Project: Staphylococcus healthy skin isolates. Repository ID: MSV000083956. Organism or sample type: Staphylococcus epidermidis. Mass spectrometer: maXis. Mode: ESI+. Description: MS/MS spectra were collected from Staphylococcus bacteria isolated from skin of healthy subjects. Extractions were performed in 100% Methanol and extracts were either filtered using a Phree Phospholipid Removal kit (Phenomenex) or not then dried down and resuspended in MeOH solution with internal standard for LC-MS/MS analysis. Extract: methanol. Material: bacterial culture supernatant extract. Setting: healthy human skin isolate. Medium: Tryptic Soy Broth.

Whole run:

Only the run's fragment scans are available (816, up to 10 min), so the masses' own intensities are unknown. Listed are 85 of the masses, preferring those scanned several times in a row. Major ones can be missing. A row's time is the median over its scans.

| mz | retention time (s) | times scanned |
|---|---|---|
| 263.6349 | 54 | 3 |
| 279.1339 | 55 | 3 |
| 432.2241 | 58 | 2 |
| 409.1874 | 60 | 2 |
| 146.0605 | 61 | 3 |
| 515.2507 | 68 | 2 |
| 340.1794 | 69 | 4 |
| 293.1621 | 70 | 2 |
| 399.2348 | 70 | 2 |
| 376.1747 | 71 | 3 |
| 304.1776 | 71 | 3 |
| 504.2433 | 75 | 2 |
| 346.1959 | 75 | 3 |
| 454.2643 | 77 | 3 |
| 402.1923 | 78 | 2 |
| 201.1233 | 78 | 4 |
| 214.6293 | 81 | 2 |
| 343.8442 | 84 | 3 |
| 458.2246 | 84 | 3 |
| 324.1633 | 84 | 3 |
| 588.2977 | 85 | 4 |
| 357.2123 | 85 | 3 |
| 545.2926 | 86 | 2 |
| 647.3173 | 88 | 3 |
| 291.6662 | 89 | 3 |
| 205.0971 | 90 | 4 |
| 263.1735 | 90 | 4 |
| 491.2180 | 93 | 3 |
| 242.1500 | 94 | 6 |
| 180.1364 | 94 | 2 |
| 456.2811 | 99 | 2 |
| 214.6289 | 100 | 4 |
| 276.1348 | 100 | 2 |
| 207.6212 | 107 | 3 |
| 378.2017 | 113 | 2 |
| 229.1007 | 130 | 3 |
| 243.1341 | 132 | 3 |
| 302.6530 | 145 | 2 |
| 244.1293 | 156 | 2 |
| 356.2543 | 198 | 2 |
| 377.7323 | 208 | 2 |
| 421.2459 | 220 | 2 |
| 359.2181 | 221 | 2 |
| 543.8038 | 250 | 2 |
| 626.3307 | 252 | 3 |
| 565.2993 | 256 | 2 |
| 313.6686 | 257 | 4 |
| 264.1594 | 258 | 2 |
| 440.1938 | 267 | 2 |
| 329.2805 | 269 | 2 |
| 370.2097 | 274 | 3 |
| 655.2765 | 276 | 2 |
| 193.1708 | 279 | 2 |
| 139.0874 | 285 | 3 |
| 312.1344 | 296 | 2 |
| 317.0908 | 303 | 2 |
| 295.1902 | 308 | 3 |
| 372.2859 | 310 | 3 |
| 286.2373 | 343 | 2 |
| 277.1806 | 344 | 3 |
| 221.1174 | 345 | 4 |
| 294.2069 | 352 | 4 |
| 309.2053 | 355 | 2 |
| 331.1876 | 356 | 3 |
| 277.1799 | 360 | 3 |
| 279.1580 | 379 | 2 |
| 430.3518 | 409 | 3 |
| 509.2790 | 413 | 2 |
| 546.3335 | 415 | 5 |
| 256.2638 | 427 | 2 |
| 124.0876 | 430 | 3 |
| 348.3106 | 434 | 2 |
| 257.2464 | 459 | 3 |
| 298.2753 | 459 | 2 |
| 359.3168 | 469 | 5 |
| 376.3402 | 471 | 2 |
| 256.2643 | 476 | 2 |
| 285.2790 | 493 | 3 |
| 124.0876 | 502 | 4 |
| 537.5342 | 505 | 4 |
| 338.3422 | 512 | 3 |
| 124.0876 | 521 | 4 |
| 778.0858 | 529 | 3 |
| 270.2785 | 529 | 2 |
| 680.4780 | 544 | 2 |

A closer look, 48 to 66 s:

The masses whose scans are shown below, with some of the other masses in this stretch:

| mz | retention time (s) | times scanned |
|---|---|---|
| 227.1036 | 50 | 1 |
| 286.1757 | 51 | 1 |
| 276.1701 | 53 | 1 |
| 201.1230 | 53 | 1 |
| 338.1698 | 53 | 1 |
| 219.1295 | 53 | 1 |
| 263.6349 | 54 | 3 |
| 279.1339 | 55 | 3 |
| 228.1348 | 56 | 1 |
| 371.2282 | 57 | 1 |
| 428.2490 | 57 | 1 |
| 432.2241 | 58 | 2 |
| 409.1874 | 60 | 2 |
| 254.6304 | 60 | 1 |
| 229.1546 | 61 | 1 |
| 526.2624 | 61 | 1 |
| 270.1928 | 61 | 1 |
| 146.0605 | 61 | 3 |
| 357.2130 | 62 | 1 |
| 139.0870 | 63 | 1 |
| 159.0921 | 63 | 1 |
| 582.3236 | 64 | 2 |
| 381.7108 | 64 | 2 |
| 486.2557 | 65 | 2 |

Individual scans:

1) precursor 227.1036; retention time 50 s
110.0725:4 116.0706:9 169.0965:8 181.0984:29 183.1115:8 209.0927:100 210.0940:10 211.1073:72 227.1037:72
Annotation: Tentative composition C10H15N2O4+.
Peak assignments: m/z 116.0706 C5H10NO2+ | m/z 169.0965 C8H13N2O2+ loss of C2H2O2 | m/z 181.0984 C9H13N2O2+ loss of CH2O2 | m/z 183.1115 C9H15N2O2+ loss of CO2 | m/z 209.0927 C10H13N2O3+ loss of H2O | m/z 227.1037 precursor
Possible structures for C10H14N2O4 [M+H]+ (probability): 0.35 Cyclo(Pro-Glu), O=C(O)CCC1NC(=O)C2CCCN2C1=O | 0.65 none of these

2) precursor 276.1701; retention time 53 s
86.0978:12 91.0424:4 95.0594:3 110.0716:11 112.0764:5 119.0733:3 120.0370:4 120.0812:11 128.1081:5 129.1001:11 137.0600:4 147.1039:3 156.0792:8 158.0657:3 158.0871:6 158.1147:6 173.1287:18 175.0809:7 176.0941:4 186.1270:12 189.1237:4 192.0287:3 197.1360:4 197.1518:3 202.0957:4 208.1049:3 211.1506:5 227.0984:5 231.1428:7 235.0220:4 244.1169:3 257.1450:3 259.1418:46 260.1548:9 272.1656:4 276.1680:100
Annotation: Tentative composition C15H22N3O2+.
Peak assignments: m/z 86.0978 C5H12N+ | m/z 95.0594 C5H7N2+ | m/z 110.0716 C5H8N3+ | m/z 112.0764 C6H10NO+ | m/z 120.0812 C8H10N+ | m/z 128.1081 C7H14NO+ | m/z 137.0600 C8H9O2+ | m/z 156.0792 C11H10N+ | m/z 173.1287 C8H17N2O2+ | m/z 186.1270 C13H16N+ loss of C2H6N2O2 | m/z 202.0957 C11H12N3O+ loss of C4H10O | m/z 259.1418 C15H19N2O2+ loss of NH3 | m/z 276.1680 precursor

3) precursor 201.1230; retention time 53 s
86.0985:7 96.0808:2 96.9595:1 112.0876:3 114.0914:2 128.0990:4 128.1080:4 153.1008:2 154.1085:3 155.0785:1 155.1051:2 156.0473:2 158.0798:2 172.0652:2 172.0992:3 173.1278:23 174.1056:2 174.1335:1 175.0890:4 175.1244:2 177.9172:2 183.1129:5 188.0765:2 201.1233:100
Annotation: Ion C9H17N2O3+, likely [M+H]+ of C9H16N2O3; structure open. Class: Carboxylic acids and derivatives. A better scan would help confirm this.
Peak assignments: m/z 96.0808 C6H10N+ | m/z 114.0914 C6H12NO+ loss of C3H5NO2 | m/z 128.1080 C7H14NO+ loss of C2H3NO2 | m/z 153.1008 C8H13N2O+ loss of CH4O2 | m/z 158.0798 C7H12NO3+ loss of C2H5N | m/z 173.1278 C8H17N2O2+ loss of CO | m/z 183.1129 C9H15N2O2+ loss of H2O | m/z 201.1233 precursor

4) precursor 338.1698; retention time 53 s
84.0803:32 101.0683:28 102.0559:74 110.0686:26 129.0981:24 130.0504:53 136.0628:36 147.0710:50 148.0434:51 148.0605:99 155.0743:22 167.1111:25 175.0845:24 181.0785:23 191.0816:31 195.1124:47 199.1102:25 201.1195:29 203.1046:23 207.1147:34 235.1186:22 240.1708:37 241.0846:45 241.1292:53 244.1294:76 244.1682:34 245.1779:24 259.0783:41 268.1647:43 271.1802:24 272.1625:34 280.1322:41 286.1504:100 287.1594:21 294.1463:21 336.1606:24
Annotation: Fragments with one fitting formula: 102.0559 C4H8NO2+, 84.0803 C5H10N+. Possible markers: 84.0803 (lysine or pipecolate immonium). Candidate ion formulas, none certain: C14H29NO6P+, score 0.21; C16H24N3O5+, score 0.14.

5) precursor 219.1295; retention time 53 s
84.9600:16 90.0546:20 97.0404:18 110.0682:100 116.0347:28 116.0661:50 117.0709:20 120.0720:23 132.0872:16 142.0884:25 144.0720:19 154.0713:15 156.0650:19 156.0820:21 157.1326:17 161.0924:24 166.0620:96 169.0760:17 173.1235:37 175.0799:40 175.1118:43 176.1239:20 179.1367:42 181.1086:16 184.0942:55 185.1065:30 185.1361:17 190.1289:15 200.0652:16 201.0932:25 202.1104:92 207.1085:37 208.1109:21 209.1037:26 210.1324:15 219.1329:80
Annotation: Possibly a dimer of the ion at 110.0682. Neutral losses: H2O + NH3 to 184.0942, HNCO to 176.1239, CH2O2 to 173.1235.

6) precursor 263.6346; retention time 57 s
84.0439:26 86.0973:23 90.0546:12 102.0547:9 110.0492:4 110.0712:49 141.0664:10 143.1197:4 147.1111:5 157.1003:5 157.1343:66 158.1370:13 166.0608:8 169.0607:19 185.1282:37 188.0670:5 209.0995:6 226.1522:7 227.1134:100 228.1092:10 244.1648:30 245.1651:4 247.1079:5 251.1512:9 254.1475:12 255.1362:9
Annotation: No confident match or formula.

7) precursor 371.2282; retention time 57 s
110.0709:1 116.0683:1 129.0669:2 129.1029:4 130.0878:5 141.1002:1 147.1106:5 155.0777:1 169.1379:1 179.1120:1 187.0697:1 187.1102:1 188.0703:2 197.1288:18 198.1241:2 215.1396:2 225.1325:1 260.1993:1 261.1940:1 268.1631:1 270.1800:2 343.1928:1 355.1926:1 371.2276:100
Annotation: Tentative composition C17H31N4O5+. A better scan would help confirm this.
Peak assignments: m/z 110.0709 C5H8N3+ | m/z 129.0669 C5H9N2O2+ | m/z 129.1029 C6H13N2O+ | m/z 130.0878 C6H12NO2+ | m/z 141.1002 C7H13N2O+ | m/z 179.1120 C5H15N4O3+ | m/z 187.0697 C7H11N2O4+ | m/z 188.0703 C11H10NO2+ | m/z 197.1288 C10H17N2O2+ | m/z 198.1241 C9H16N3O2+ | m/z 215.1396 C10H19N2O3+ | m/z 225.1325 C10H17N4O2+ | m/z 268.1631 C13H22N3O3+ | m/z 270.1800 C13H24N3O3+ | m/z 371.2276 precursor

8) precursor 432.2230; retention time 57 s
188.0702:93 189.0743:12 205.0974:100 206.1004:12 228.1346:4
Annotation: [M+H]+ of C21H29N5O5; a weak lead is CC(C)CC(NC(=O)C(N)CC(N)=O)C(=O)NC(Cc1c[nH]c2ccccc12)C(=O)O or something close to it. Class: Polypeptides.
Peak assignments: m/z 188.0702 C11H10NO2+ | m/z 205.0974 C11H13N2O2+ | m/z 228.1346 C10H18N3O3+
Possible structures for C21H29N5O5 [M+H]+ (probability): 0.23 CC(C)CC(NC(=O)C(N)CC(N)=O)C(=O)NC(Cc1c[nH]c2ccccc12)C(=O)O | 0.07 CCC(C)C(NC(=O)C(N)CC(N)=O)C(=O)NC(Cc1c[nH]c2ccccc12)C(=O)O | 0.70 none of these

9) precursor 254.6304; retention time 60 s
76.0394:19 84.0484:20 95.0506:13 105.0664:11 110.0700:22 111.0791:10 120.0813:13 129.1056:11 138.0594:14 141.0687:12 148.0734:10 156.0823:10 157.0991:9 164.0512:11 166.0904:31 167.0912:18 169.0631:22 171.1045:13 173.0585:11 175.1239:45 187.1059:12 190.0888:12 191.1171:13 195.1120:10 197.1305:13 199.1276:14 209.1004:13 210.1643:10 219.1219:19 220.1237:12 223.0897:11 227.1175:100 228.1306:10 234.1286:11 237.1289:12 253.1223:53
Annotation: Not annotated.

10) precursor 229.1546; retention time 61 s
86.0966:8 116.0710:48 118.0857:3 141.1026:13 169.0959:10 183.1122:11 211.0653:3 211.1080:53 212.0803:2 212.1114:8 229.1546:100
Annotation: Ion C11H21N2O3+, likely [M+H]+ of C11H20N2O3; structure open.
Peak assignments: m/z 86.0966 C5H12N+ | m/z 116.0710 C5H10NO2+ | m/z 118.0857 C5H12NO2+ | m/z 141.1026 C7H13N2O+ loss of C4H8O2 | m/z 169.0959 C8H13N2O2+ loss of C3H8O | m/z 183.1122 C9H15N2O2+ loss of C2H6O | m/z 229.1546 precursor

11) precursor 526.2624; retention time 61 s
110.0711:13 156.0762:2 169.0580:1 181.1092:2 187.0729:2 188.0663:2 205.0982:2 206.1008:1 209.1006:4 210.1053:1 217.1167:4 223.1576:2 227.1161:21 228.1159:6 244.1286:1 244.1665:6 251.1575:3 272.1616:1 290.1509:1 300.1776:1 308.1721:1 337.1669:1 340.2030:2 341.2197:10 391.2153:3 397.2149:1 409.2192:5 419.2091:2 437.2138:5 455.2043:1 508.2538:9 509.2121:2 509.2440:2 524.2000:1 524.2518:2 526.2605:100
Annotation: [M+H]+ of C22H35N7O8; a weak lead is CC(C)CC(NC(=O)CNC(=O)C(N)CCC(=O)O)C(=O)NC(Cc1cnc[nH]1)C(=O)NC(C)C(=O)O or something close to it. A better scan would help confirm this.
Peak assignments: m/z 110.0711 C5H8N3+ | m/z 156.0762 C6H10N3O2+ | m/z 181.1092 C8H13N4O+ | m/z 205.0982 C11H13N2O2+ | m/z 251.1575 C10H23N2O5+ | m/z 340.2030 C20H26N3O2+ | m/z 391.2153 C16H31N4O7+ | m/z 409.2192 C18H29N6O5+ | m/z 419.2091 C17H31N4O8+ | m/z 437.2138 C19H29N6O6+ loss of C3H7NO2 | m/z 455.2043 C22H27N6O5+ | m/z 508.2538 C22H34N7O7+ loss of H2O | m/z 526.2605 precursor
Possible structures for C22H35N7O8 [M+H]+ (probability): 0.22 CC(C)CC(NC(=O)CNC(=O)C(N)CCC(=O)O)C(=O)NC(Cc1cnc[nH]1)C(=O)NC(C)C(=O)O | 0.03 CCC(C)C(NC(=O)CNC(=O)C(N)CCC(=O)O)C(=O)NC(Cc1cnc[nH]1)C(=O)NC(C)C(=O)O (in silico) | 0.75 none of these

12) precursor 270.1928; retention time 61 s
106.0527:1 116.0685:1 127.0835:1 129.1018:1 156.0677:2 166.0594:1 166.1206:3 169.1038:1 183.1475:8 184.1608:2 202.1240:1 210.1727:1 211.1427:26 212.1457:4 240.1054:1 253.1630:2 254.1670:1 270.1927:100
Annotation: Tentative composition C12H24N5O2+. A better scan would help confirm this.
Peak assignments: m/z 129.1018 C6H13N2O+ | m/z 211.1427 C11H19N2O2+ loss of CH5N3 | m/z 253.1630 C12H21N4O2+ loss of NH3 | m/z 270.1927 precursor
Possible structures for C12H23N5O2 [M+H]+ (probability): 0.24 cyclo(L-Leu-Arg), CC(C)CC1NC(=O)C(CCCNC(=N)N)NC1=O | 0.03 CCC(C)C1NC(=O)C(CCCNC(=N)N)NC1=O (in silico) | 0.73 none of these

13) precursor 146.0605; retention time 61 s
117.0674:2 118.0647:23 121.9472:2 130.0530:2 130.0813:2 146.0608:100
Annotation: The ion is C9H8NO+. A better scan would help confirm this.
Peak assignments: m/z 118.0647 C8H8N+ loss of CO | m/z 146.0608 precursor

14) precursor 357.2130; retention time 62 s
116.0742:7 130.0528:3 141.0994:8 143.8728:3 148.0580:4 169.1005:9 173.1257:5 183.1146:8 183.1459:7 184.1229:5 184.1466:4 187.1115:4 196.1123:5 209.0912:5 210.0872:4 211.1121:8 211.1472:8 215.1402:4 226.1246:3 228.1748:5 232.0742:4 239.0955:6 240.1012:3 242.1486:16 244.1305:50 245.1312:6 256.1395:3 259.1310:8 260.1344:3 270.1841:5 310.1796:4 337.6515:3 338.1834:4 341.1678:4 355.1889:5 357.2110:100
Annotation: Tentative composition C16H29N4O5+. A better scan would help confirm this.
Peak assignments: m/z 169.1005 C13H13+ | m/z 187.1115 C13H15O+ | m/z 196.1123 C14H14N+ | m/z 209.0912 C10H13N2O3+ | m/z 210.0872 C9H12N3O3+ | m/z 226.1246 C15H16NO+ | m/z 242.1486 C11H20N3O3+ | m/z 357.2110 precursor
Possible structures for C16H28N4O5 [M+H]+ (probability): 0.20 Ile-Pro-Gln, CCC(C)C(N)C(=O)N1CCCC1C(=O)NC(CCC(N)=O)C(=O)O | 0.06 Leu-Pro-Gln, CC(C)CC(N)C(=O)N1CCCC1C(=O)NC(CCC(N)=O)C(=O)O | 0.74 none of these

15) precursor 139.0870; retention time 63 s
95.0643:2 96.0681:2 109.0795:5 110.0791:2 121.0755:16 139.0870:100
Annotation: Tentative composition C7H11N2O+.
Peak assignments: m/z 121.0755 C7H9N2+ loss of H2O | m/z 139.0870 precursor

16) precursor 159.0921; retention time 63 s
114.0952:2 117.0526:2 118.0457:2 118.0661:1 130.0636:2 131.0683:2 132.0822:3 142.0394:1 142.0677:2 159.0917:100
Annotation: Tentative composition C10H11N2+.

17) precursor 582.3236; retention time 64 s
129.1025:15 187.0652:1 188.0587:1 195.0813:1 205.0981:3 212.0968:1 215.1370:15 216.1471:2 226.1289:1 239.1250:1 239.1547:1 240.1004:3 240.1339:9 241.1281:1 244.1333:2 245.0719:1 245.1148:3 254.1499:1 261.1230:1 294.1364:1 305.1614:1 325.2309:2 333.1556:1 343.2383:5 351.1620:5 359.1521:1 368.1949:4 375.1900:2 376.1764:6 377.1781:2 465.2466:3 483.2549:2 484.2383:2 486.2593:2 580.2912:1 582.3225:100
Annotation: Ion C26H44N7O8+, likely [M+H]+ of C26H43N7O8; structure open.
Peak assignments: m/z 129.1025 C6H13N2O+ | m/z 205.0981 C11H13N2O2+ | m/z 239.1547 C16H19N2+ | m/z 240.1339 C11H18N3O3+ | m/z 254.1499 C12H20N3O3+ | m/z 261.1230 C14H17N2O3+ | m/z 343.2383 C21H31N2O2+ | m/z 368.1949 C16H26N5O5+ | m/z 483.2549 C21H35N6O7+ loss of C5H9NO | m/z 484.2383 C21H34N5O8+ loss of C5H10N2 | m/z 486.2593 C21H36N5O8+ loss of C5H8N2 | m/z 582.3225 precursor
Possible structures for C26H43N7O8 [M+H]+ (probability): 0.15 CC(C)C(NC(=O)C1CCCN1C(=O)C(CCCCN)NC(=O)C(CCC(N)=O)NC(=O)C1CCC(=O)N1)C(=O)O (in silico) | 0.85 none of these

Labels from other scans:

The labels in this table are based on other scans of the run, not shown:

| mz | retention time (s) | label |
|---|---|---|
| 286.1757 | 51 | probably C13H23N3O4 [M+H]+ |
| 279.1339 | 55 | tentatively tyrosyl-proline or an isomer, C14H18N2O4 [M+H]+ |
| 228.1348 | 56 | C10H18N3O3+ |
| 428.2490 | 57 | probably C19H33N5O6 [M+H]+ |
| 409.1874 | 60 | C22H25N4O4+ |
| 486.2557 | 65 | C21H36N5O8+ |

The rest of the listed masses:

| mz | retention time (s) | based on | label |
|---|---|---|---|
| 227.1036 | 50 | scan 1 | tentatively C10H15N2O4+ |
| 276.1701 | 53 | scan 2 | tentatively C15H22N3O2+ |
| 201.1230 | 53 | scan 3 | probably C9H16N2O3 [M+H]+ |
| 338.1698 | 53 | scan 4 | unlabelled |
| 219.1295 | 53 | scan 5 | unlabelled |
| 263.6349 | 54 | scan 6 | unlabelled |
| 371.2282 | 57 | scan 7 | tentatively C17H31N4O5+ |
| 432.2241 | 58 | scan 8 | tentatively CC(C)CC(NC(=O)C(N)CC(N)=O)C(=O)NC(Cc1c[nH]c2ccccc12)C(=O)O or an isomer, C21H29N5O5 [M+H]+ |
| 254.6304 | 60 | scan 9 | unlabelled |
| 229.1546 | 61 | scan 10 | probably C11H20N2O3 [M+H]+ |
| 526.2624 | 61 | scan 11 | tentatively CC(C)CC(NC(=O)CNC(=O)C(N)CCC(=O)O)C(=O)NC(Cc1cnc[nH]1)C(=O)NC(C)C(=O)O or an isomer, C22H35N7O8 [M+H]+ |
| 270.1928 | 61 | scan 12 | tentatively C12H24N5O2+ |
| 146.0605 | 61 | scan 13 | probably C9H8NO+ |
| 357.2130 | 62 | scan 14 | tentatively C16H29N4O5+ |
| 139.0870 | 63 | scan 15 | tentatively C7H11N2O+ |
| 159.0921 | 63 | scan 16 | tentatively C10H11N2+ |
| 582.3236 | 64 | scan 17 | probably C26H43N7O8 [M+H]+ |
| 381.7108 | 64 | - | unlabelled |